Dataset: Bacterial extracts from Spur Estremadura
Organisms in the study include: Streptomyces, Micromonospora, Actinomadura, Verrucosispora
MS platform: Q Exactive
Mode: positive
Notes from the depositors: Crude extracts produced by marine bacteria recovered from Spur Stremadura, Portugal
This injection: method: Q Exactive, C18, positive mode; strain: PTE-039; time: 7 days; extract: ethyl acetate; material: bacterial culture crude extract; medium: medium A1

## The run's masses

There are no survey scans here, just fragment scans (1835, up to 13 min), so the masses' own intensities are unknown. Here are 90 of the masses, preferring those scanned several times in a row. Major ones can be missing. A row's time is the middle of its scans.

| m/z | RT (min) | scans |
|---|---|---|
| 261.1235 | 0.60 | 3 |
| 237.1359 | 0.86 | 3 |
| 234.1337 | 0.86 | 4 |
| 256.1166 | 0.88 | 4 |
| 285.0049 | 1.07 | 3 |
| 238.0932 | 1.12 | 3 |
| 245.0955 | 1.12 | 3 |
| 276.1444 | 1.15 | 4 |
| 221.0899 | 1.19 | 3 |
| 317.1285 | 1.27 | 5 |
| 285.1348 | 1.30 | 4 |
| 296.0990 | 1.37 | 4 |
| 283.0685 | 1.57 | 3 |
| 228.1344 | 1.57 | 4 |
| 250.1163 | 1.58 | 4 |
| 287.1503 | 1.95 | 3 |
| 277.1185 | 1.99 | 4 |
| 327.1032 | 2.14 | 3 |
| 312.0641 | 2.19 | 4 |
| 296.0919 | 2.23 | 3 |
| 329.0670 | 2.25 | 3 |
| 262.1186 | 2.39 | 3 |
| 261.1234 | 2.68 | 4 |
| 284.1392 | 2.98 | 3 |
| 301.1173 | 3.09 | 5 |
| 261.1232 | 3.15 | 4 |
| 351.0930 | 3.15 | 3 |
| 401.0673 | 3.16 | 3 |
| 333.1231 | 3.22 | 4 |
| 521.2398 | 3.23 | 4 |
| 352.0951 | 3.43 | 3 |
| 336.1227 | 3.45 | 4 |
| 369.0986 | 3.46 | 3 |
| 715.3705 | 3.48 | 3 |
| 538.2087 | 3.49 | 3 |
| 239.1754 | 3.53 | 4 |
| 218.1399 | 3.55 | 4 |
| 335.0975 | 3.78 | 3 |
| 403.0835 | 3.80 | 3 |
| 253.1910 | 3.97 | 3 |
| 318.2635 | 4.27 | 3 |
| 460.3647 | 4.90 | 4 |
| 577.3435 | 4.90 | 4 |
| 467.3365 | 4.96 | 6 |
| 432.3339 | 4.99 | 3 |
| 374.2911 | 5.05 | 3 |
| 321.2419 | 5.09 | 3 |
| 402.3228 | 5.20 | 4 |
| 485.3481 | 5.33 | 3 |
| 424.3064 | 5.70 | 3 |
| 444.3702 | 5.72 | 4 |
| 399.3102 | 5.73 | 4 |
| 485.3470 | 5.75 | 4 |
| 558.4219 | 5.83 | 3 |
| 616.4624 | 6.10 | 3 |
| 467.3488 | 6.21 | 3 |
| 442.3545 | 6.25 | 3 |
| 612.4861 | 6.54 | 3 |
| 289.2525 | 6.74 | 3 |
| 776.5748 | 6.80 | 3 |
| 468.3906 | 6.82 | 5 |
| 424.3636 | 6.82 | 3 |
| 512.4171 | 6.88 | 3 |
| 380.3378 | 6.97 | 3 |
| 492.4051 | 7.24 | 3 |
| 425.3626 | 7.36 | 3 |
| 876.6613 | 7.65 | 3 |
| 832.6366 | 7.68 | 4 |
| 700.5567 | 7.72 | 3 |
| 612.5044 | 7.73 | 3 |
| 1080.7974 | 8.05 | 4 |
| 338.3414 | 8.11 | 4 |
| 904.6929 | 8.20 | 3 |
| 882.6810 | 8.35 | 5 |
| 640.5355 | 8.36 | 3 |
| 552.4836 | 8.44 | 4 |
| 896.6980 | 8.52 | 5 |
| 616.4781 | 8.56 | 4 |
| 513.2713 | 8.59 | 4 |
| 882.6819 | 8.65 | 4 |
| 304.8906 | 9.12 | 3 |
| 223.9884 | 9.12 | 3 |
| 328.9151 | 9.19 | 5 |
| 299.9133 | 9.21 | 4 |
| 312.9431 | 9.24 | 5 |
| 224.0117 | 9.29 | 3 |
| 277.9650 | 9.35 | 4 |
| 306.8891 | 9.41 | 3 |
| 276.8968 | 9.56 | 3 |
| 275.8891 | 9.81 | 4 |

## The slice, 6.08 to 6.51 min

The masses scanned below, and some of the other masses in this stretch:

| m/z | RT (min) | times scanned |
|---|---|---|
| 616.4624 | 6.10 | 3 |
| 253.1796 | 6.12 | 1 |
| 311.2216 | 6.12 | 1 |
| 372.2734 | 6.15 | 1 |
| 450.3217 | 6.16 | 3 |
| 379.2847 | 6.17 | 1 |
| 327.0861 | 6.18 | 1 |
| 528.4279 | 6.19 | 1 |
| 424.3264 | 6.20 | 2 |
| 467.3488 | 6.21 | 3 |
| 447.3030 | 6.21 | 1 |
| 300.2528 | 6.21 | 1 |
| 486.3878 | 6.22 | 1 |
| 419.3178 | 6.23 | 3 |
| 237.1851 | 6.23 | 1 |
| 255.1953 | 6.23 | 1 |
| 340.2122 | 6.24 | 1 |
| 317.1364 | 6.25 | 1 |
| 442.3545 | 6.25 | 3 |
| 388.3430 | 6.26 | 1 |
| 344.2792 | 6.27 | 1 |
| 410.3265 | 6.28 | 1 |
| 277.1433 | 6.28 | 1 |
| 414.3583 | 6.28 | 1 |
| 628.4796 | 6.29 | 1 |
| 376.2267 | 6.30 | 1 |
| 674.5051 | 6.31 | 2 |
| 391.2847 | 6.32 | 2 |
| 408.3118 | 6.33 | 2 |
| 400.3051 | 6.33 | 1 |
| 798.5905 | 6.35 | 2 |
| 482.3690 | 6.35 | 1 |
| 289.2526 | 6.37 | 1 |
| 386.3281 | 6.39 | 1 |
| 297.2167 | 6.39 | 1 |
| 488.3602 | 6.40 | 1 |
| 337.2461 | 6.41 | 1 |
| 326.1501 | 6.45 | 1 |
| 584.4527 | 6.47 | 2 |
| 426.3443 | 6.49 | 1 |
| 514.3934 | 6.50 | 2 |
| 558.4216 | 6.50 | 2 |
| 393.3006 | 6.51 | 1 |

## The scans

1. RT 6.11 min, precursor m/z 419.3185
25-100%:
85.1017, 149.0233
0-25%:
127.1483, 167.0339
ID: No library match. Ranked ion formulas (unconfirmed): C23H47O4S+ 0.39. Low-mass fragments fit 85.1017 C6H13+.

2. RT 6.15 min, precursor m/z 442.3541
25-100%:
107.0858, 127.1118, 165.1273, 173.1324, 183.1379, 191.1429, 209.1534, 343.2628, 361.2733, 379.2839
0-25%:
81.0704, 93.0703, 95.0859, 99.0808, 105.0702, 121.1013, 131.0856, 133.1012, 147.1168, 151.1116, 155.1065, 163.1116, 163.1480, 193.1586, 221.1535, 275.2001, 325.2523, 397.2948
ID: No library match. Ranked ion formulas (unconfirmed): C25H48NO5+ 0.62. If C25H48NO5+: fragment formulas: 397.2948 C23H41O5+, 379.2839 C23H39O4+, 361.2733 C23H37O3+, 343.2628 C23H35O2+, 325.2523 C23H33O+, 221.1535 C14H21O2+, 209.1534 C13H21O2+, 193.1586 C13H21O+, 191.1429 C13H19O+, 183.1379 C11H19O2+, 173.1324 C13H17+, 165.1273 C11H17O+, 163.1480 C12H19+, 163.1116 C11H15O+, 155.1065 C9H15O2+, 151.1116 C10H15O+, 147.1168 C11H15+, 133.1012 C10H13+, 131.0856 C10H11+, 127.1118 C8H15O+, 121.1013 C9H13+, 107.0858 C8H11+, 105.0702 C8H9+, 99.0808 C6H11O+, 95.0859 C7H11+, 93.0703 C7H9+, 81.0704 C6H9+.

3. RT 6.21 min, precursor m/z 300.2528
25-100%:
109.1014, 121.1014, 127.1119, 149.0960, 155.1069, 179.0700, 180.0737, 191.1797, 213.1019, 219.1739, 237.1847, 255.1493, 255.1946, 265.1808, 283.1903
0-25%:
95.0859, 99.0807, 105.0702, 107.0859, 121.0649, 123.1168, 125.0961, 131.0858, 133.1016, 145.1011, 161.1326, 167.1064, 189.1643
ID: Composition C17H34NO3+; not identified further. (p = 0.98).
Peak formulas, by exact mass: m/z 255.1946 C15H27O3+ loss of C2H7N; m/z 237.1847 C15H25O2+; m/z 219.1739 C15H23O+; m/z 191.1797 C14H23+; m/z 189.1643 C14H21+; m/z 161.1326 C12H17+; m/z 155.1069 C9H15O2+; m/z 149.0960 C10H13O+; m/z 145.1011 C11H13+; m/z 133.1016 C10H13+; m/z 131.0858 C10H11+; m/z 127.1119 C8H15O+; m/z 125.0961 C8H13O+; m/z 123.1168 C9H15+; m/z 121.1014 C9H13+; m/z 121.0649 C8H9O+; m/z 109.1014 C8H13+; m/z 107.0859 C8H11+; m/z 105.0702 C8H9+; m/z 99.0807 C6H11O+; m/z 95.0859 C7H11+

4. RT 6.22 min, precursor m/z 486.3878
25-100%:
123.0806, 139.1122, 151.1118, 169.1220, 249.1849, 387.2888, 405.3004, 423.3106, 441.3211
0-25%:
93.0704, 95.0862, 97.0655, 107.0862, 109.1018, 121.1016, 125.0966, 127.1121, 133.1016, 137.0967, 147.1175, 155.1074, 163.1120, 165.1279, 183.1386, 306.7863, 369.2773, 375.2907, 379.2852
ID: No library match. No formula scored well. Low-mass fragments fit 165.1279 C11H17O+, 163.1120 C11H15O+, 151.1118 C10H15O+, 147.1175 C11H15+, 139.1122 C9H15O+, 137.0967 C9H13O+, 133.1016 C10H13+, 127.1121 C8H15O+, 125.0966 C8H13O+, 123.0806 C8H11O+, 121.1016 C9H13+, 109.1018 C8H13+, 107.0862 C8H11+, 97.0655 C6H9O+, 95.0862 C7H11+, 93.0704 C7H9+.

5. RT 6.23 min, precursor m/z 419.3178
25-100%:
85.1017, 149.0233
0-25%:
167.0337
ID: Ion C26H43O4+, likely [M+H]+ of C26H42O4; structure open. (p = 0.99). Likely class: Benzene and substituted derivatives.
Peak formulas, by exact mass: m/z 149.0233 C8H5O3+; m/z 85.1017 C6H13+

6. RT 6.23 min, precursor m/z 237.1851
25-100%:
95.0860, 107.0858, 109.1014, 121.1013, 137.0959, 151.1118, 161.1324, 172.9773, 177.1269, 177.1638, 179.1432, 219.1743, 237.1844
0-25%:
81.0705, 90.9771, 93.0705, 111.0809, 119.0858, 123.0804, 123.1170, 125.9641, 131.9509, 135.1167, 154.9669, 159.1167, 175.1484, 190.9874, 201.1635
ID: Composition C15H25O2+; not identified further. (p = 1.00). Likely class: Prenol lipids.
Peak formulas, by exact mass: m/z 237.1844 C15H25O2+ precursor; m/z 219.1743 C15H23O+ loss of H2O; m/z 201.1635 C15H21+ loss of 2 H2O; m/z 179.1432 C12H19O+ loss of C3H6O; m/z 177.1638 C13H21+ loss of C2H4O2; m/z 177.1269 C12H17O+ loss of C3H8O; m/z 175.1484 C13H19+ loss of C2H6O2; m/z 161.1324 C12H17+ loss of C3H8O2; m/z 159.1167 C12H15+; m/z 151.1118 C10H15O+ loss of C5H10O; m/z 137.0959 C9H13O+; m/z 135.1167 C10H15+; m/z 123.1170 C9H15+; m/z 123.0804 C8H11O+; m/z 121.1013 C9H13+; m/z 119.0858 C9H11+; m/z 111.0809 C7H11O+; m/z 109.1014 C8H13+; m/z 107.0858 C8H11+; m/z 95.0860 C7H11+; m/z 93.0705 C7H9+; m/z 81.0705 C6H9+

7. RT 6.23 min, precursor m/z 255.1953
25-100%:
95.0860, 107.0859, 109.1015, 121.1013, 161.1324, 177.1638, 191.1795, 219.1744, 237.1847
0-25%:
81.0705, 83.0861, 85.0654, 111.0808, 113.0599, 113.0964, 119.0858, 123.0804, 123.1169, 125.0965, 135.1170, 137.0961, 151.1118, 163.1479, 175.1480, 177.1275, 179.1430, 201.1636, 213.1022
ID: Composition C15H27O3+; not identified further. (p = 1.00).
Peak formulas, by exact mass: m/z 237.1847 C15H25O2+ loss of H2O; m/z 219.1744 C15H23O+ loss of 2 H2O; m/z 201.1636 C15H21+ loss of 3 H2O; m/z 191.1795 C14H23+ loss of CH2O2 + H2O; m/z 179.1430 C12H19O+ loss of C3H8O2; m/z 177.1638 C13H21+ loss of C2H6O3; m/z 177.1275 C12H17O+; m/z 175.1480 C13H19+; m/z 163.1479 C12H19+ loss of C3H8O3; m/z 161.1324 C12H17+; m/z 151.1118 C10H15O+; m/z 137.0961 C9H13O+; m/z 135.1170 C10H15+; m/z 125.0965 C8H13O+; m/z 123.1169 C9H15+; m/z 123.0804 C8H11O+; m/z 121.1013 C9H13+; m/z 119.0858 C9H11+; m/z 113.0964 C7H13O+; m/z 113.0599 C6H9O2+; m/z 111.0808 C7H11O+; m/z 109.1015 C8H13+; m/z 107.0859 C8H11+; m/z 95.0860 C7H11+; m/z 85.0654 C5H9O+; m/z 83.0861 C6H11+; m/z 81.0705 C6H9+

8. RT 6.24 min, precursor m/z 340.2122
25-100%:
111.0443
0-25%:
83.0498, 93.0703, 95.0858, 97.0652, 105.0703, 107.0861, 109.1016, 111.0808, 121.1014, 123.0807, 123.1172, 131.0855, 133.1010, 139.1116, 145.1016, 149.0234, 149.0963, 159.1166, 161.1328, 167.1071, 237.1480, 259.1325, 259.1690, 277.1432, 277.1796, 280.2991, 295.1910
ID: Tentative composition C18H30NO5+. (p = 0.65).
Peak formulas, by exact mass: m/z 277.1796 C17H25O3+ loss of CH5NO2; m/z 277.1432 C16H21O4+; m/z 259.1325 C16H19O3+; m/z 237.1480 C14H21O3+; m/z 167.1071 C10H15O2+; m/z 149.0963 C10H13O+; m/z 149.0234 C8H5O3+; m/z 123.0807 C8H11O+; m/z 121.1014 C9H13+; m/z 111.0808 C7H11O+; m/z 111.0443 C6H7O2+; m/z 97.0652 C6H9O+; m/z 83.0498 C5H7O+

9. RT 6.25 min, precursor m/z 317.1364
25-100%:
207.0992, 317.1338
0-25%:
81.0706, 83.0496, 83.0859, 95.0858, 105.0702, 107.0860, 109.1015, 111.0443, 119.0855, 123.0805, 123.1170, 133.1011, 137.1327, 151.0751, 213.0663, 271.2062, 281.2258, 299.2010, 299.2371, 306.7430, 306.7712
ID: Tentative composition C16H22NaO5+. (p = 0.57).
Peak formulas, by exact mass: m/z 317.1338 C16H22NaO5+ precursor; m/z 207.0992 C10H16NaO3+; m/z 111.0443 C6H7O2+; m/z 105.0702 C8H9+

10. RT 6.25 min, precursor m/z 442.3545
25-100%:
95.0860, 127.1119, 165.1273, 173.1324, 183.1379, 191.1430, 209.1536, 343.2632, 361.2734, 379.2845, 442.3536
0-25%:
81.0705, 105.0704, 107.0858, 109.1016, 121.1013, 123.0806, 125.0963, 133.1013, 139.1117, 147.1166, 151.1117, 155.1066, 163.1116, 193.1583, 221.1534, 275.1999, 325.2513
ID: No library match. Ranked ion formulas (unconfirmed): C25H48NO5+ 0.54. If C25H48NO5+: assigned ions: 379.2845 C23H39O4+, 361.2734 C23H37O3+, 343.2632 C23H35O2+, 325.2513 C23H33O+, 221.1534 C14H21O2+, 209.1536 C13H21O2+, 193.1583 C13H21O+, 191.1430 C13H19O+, 183.1379 C11H19O2+, 173.1324 C13H17+, 165.1273 C11H17O+, 163.1116 C11H15O+, 155.1066 C9H15O2+, 151.1117 C10H15O+, 147.1166 C11H15+, 139.1117 C9H15O+, 133.1013 C10H13+, 127.1119 C8H15O+, 125.0963 C8H13O+, 123.0806 C8H11O+, 121.1013 C9H13+, 109.1016 C8H13+, 107.0858 C8H11+, 105.0704 C8H9+, 95.0860 C7H11+, 81.0705 C6H9+.

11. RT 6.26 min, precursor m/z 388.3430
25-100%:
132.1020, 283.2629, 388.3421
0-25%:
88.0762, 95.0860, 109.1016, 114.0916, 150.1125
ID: Ion C22H46NO4+, likely [M+H]+ of C22H45NO4; structure open. (p = 0.99). Likely class: Fatty Acyls.
Ranked candidates for C22H45NO4 [M+H]+: 2-[bis(2-hydroxyethyl)amino]ethyl hexadecanoate, CCCCCCCCCCCCCCCC(=O)OCCN(CCO)CCO 0.43; something else 0.57
Peak formulas, by exact mass: m/z 388.3421 C22H46NO4+ precursor; m/z 283.2629 C18H35O2+; m/z 132.1020 C6H14NO2+; m/z 114.0916 C6H12NO+; m/z 88.0762 C4H10NO+

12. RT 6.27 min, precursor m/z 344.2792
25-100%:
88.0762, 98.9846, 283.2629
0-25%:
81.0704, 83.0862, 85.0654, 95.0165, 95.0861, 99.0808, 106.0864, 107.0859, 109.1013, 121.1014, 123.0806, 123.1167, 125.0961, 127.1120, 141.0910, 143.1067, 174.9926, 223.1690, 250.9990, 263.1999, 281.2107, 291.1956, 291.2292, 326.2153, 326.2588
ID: Composition C19H38NO4+; not identified further. (p = 0.98).
Peak formulas, by exact mass: m/z 283.2629 C18H35O2+ loss of CH3NO2; m/z 281.2107 C17H29O3+; m/z 263.1999 C17H27O2+; m/z 143.1067 C8H15O2+; m/z 141.0910 C8H13O2+; m/z 127.1120 C8H15O+; m/z 125.0961 C8H13O+; m/z 123.1167 C9H15+; m/z 123.0806 C8H11O+; m/z 121.1014 C9H13+; m/z 109.1013 C8H13+; m/z 107.0859 C8H11+; m/z 99.0808 C6H11O+; m/z 95.0861 C7H11+; m/z 85.0654 C5H9O+; m/z 83.0862 C6H11+; m/z 81.0704 C6H9+

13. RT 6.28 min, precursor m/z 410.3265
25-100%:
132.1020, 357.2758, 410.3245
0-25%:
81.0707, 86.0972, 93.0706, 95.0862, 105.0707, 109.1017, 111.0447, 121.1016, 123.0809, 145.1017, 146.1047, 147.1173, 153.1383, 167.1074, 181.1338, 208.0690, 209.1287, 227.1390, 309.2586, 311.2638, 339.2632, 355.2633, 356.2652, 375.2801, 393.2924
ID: Appears at about the same time as scan 11, and the two masses fit one molecule, C22H45NO4, as [M+H]+ there and [M+Na]+ here. Going by this scan only: Composition C24H44NO4+; not identified further.

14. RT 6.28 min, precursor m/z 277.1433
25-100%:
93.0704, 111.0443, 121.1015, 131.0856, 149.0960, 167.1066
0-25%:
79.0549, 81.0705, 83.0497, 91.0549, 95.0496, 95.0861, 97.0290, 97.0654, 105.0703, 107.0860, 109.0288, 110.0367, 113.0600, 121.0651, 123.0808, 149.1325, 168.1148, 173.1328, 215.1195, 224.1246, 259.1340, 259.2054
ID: Composition C16H21O4+; not identified further. (p = 0.97).
Peak formulas, by exact mass: m/z 259.1340 C16H19O3+ loss of H2O; m/z 173.1328 C13H17+; m/z 167.1066 C10H15O2+; m/z 149.1325 C11H17+; m/z 149.0960 C10H13O+; m/z 131.0856 C10H11+; m/z 123.0808 C8H11O+; m/z 121.1015 C9H13+; m/z 121.0651 C8H9O+; m/z 113.0600 C6H9O2+; m/z 111.0443 C6H7O2+; m/z 110.0367 C6H6O2+•; m/z 109.0288 C6H5O2+; m/z 107.0860 C8H11+; m/z 105.0703 C8H9+; m/z 97.0654 C6H9O+; m/z 97.0290 C5H5O2+; m/z 95.0861 C7H11+; m/z 95.0496 C6H7O+; m/z 93.0704 C7H9+; m/z 91.0549 C7H7+; m/z 83.0497 C5H7O+; m/z 81.0705 C6H9+; m/z 79.0549 C6H7+

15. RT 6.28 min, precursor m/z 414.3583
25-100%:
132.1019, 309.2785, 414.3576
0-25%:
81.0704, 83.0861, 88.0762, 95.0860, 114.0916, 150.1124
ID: Composition C24H48NO4+; not identified further. (p = 1.00). Likely class: Fatty Acyls.
Peak formulas, by exact mass: m/z 414.3576 C24H48NO4+ precursor; m/z 309.2785 C20H37O2+; m/z 150.1124 C6H16NO3+; m/z 132.1019 C6H14NO2+; m/z 114.0916 C6H12NO+; m/z 88.0762 C4H10NO+

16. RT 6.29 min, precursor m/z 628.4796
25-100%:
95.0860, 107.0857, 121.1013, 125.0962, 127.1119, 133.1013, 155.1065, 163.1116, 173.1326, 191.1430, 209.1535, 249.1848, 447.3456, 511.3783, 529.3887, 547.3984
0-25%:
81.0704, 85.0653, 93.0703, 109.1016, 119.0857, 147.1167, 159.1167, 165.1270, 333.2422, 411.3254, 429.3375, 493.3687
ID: Ion C35H66NO8+, likely [M+NH4]+ of C35H62O8; structure open. (p = 0.97).
Peak formulas, by exact mass: m/z 547.3984 C33H55O6+; m/z 529.3887 C33H53O5+; m/z 511.3783 C33H51O4+; m/z 333.2422 C21H33O3+; m/z 249.1848 C16H25O2+; m/z 209.1535 C13H21O2+; m/z 191.1430 C13H19O+; m/z 173.1326 C13H17+; m/z 165.1270 C11H17O+; m/z 163.1116 C11H15O+; m/z 159.1167 C12H15+; m/z 155.1065 C9H15O2+; m/z 147.1167 C11H15+; m/z 133.1013 C10H13+; m/z 127.1119 C8H15O+; m/z 125.0962 C8H13O+; m/z 121.1013 C9H13+; m/z 119.0857 C9H11+; m/z 109.1016 C8H13+; m/z 107.0857 C8H11+; m/z 95.0860 C7H11+; m/z 93.0703 C7H9+; m/z 85.0653 C5H9O+; m/z 81.0704 C6H9+

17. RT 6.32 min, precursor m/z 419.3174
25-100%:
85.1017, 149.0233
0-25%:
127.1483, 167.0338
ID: Ion C26H43O4+, likely [M+H]+ of C26H42O4; structure open. (p = 0.99).
Peak formulas, by exact mass: m/z 149.0233 C8H5O3+; m/z 85.1017 C6H13+

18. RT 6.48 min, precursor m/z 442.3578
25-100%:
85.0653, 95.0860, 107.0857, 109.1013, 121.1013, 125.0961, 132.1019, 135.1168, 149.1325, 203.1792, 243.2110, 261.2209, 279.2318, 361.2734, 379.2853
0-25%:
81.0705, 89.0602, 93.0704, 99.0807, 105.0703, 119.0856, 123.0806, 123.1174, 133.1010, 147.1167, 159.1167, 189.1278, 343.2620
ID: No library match. No formula scored well. Low-mass fragments fit 159.1167 C12H15+, 149.1325 C11H17+, 147.1167 C11H15+, 135.1168 C10H15+, 133.1010 C10H13+, 132.1019 C6H14NO2+, 125.0961 C8H13O+, 123.1174 C9H15+, 123.0806 C8H11O+, 121.1013 C9H13+, 119.0856 C9H11+, 109.1013 C8H13+, 107.0857 C8H11+, 105.0703 C8H9+, 99.0807 C6H11O+, 95.0860 C7H11+, 93.0704 C7H9+, 89.0602 C4H9O2+, 85.0653 C5H9O+, 81.0705 C6H9+. Possible markers: 89.0602 (polyethylene glycol unit).

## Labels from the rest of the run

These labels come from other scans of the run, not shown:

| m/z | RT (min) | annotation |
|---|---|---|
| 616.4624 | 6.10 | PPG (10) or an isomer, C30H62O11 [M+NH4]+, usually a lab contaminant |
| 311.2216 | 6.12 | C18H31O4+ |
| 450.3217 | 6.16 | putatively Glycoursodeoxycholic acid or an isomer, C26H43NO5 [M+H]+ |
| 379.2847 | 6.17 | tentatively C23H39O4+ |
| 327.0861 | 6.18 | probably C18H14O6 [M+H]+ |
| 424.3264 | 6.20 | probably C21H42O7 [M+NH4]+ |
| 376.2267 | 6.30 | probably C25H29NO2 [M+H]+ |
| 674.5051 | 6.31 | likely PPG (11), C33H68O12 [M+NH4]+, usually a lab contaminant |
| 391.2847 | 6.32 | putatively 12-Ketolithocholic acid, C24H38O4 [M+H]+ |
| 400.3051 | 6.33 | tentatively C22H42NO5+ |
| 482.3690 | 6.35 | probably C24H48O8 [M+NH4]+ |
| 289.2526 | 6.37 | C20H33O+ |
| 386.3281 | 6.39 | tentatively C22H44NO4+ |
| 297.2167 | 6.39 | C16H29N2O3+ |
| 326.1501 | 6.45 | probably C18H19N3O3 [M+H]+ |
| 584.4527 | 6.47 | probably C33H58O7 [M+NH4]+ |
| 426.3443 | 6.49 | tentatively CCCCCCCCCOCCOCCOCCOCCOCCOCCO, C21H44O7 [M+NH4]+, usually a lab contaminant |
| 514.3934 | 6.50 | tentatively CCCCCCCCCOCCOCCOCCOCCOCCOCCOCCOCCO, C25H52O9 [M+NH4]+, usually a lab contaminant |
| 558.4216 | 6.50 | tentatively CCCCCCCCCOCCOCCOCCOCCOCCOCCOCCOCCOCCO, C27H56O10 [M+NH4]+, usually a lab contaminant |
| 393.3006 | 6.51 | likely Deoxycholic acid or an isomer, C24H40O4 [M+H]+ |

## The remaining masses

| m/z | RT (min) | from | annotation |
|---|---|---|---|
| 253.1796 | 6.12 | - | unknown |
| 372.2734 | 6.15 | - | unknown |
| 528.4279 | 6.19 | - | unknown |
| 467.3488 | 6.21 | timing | probably [M+NH4]+ of the molecule that gives 450.3217 (putatively Glycoursodeoxycholic acid or an isomer) |
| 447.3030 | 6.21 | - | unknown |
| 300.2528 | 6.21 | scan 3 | C17H34NO3+ |
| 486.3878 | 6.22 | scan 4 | unknown |
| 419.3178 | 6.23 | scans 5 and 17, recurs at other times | probably C26H42O4 [M+H]+ (perhaps background, or a peak's tail) |
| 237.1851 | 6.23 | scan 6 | C15H25O2+ |
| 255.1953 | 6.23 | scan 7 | C15H27O3+ |
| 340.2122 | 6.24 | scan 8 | tentatively C18H30NO5+ |
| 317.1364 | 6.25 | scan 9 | tentatively C16H22NaO5+ |
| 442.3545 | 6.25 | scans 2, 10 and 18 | unknown |
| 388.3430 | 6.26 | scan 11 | probably C22H45NO4 [M+H]+ |
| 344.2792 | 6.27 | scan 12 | C19H38NO4+ |
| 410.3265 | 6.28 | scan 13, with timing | probably C24H44NO4+, though it may just be [M+Na]+ of the molecule that gives 388.3430 (C22H45NO4) |
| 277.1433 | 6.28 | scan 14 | C16H21O4+ |
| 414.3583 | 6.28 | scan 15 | C24H48NO4+ |
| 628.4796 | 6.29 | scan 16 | probably C35H62O8 [M+NH4]+ |
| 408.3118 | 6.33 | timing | probably [M+NH4]+ of the molecule that gives 391.2847 (putatively 12-Ketolithocholic acid) |
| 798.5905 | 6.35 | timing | probably [2M+NH4]+ of the molecule that gives 391.2847 (putatively 12-Ketolithocholic acid) |
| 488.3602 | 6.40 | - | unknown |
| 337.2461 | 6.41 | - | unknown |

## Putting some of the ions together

- At 6.16 min, 2 masses probably come from one molecule, putatively Glycoursodeoxycholic acid or an isomer (C26H43NO5): 450.3217 [M+H]+ and 467.3488 [M+NH4]+.
- At 6.32 min, 3 masses probably come from one molecule, putatively 12-Ketolithocholic acid (C24H38O4): 391.2847 [M+H]+, 408.3118 [M+NH4]+ and 798.5905 [2M+NH4]+.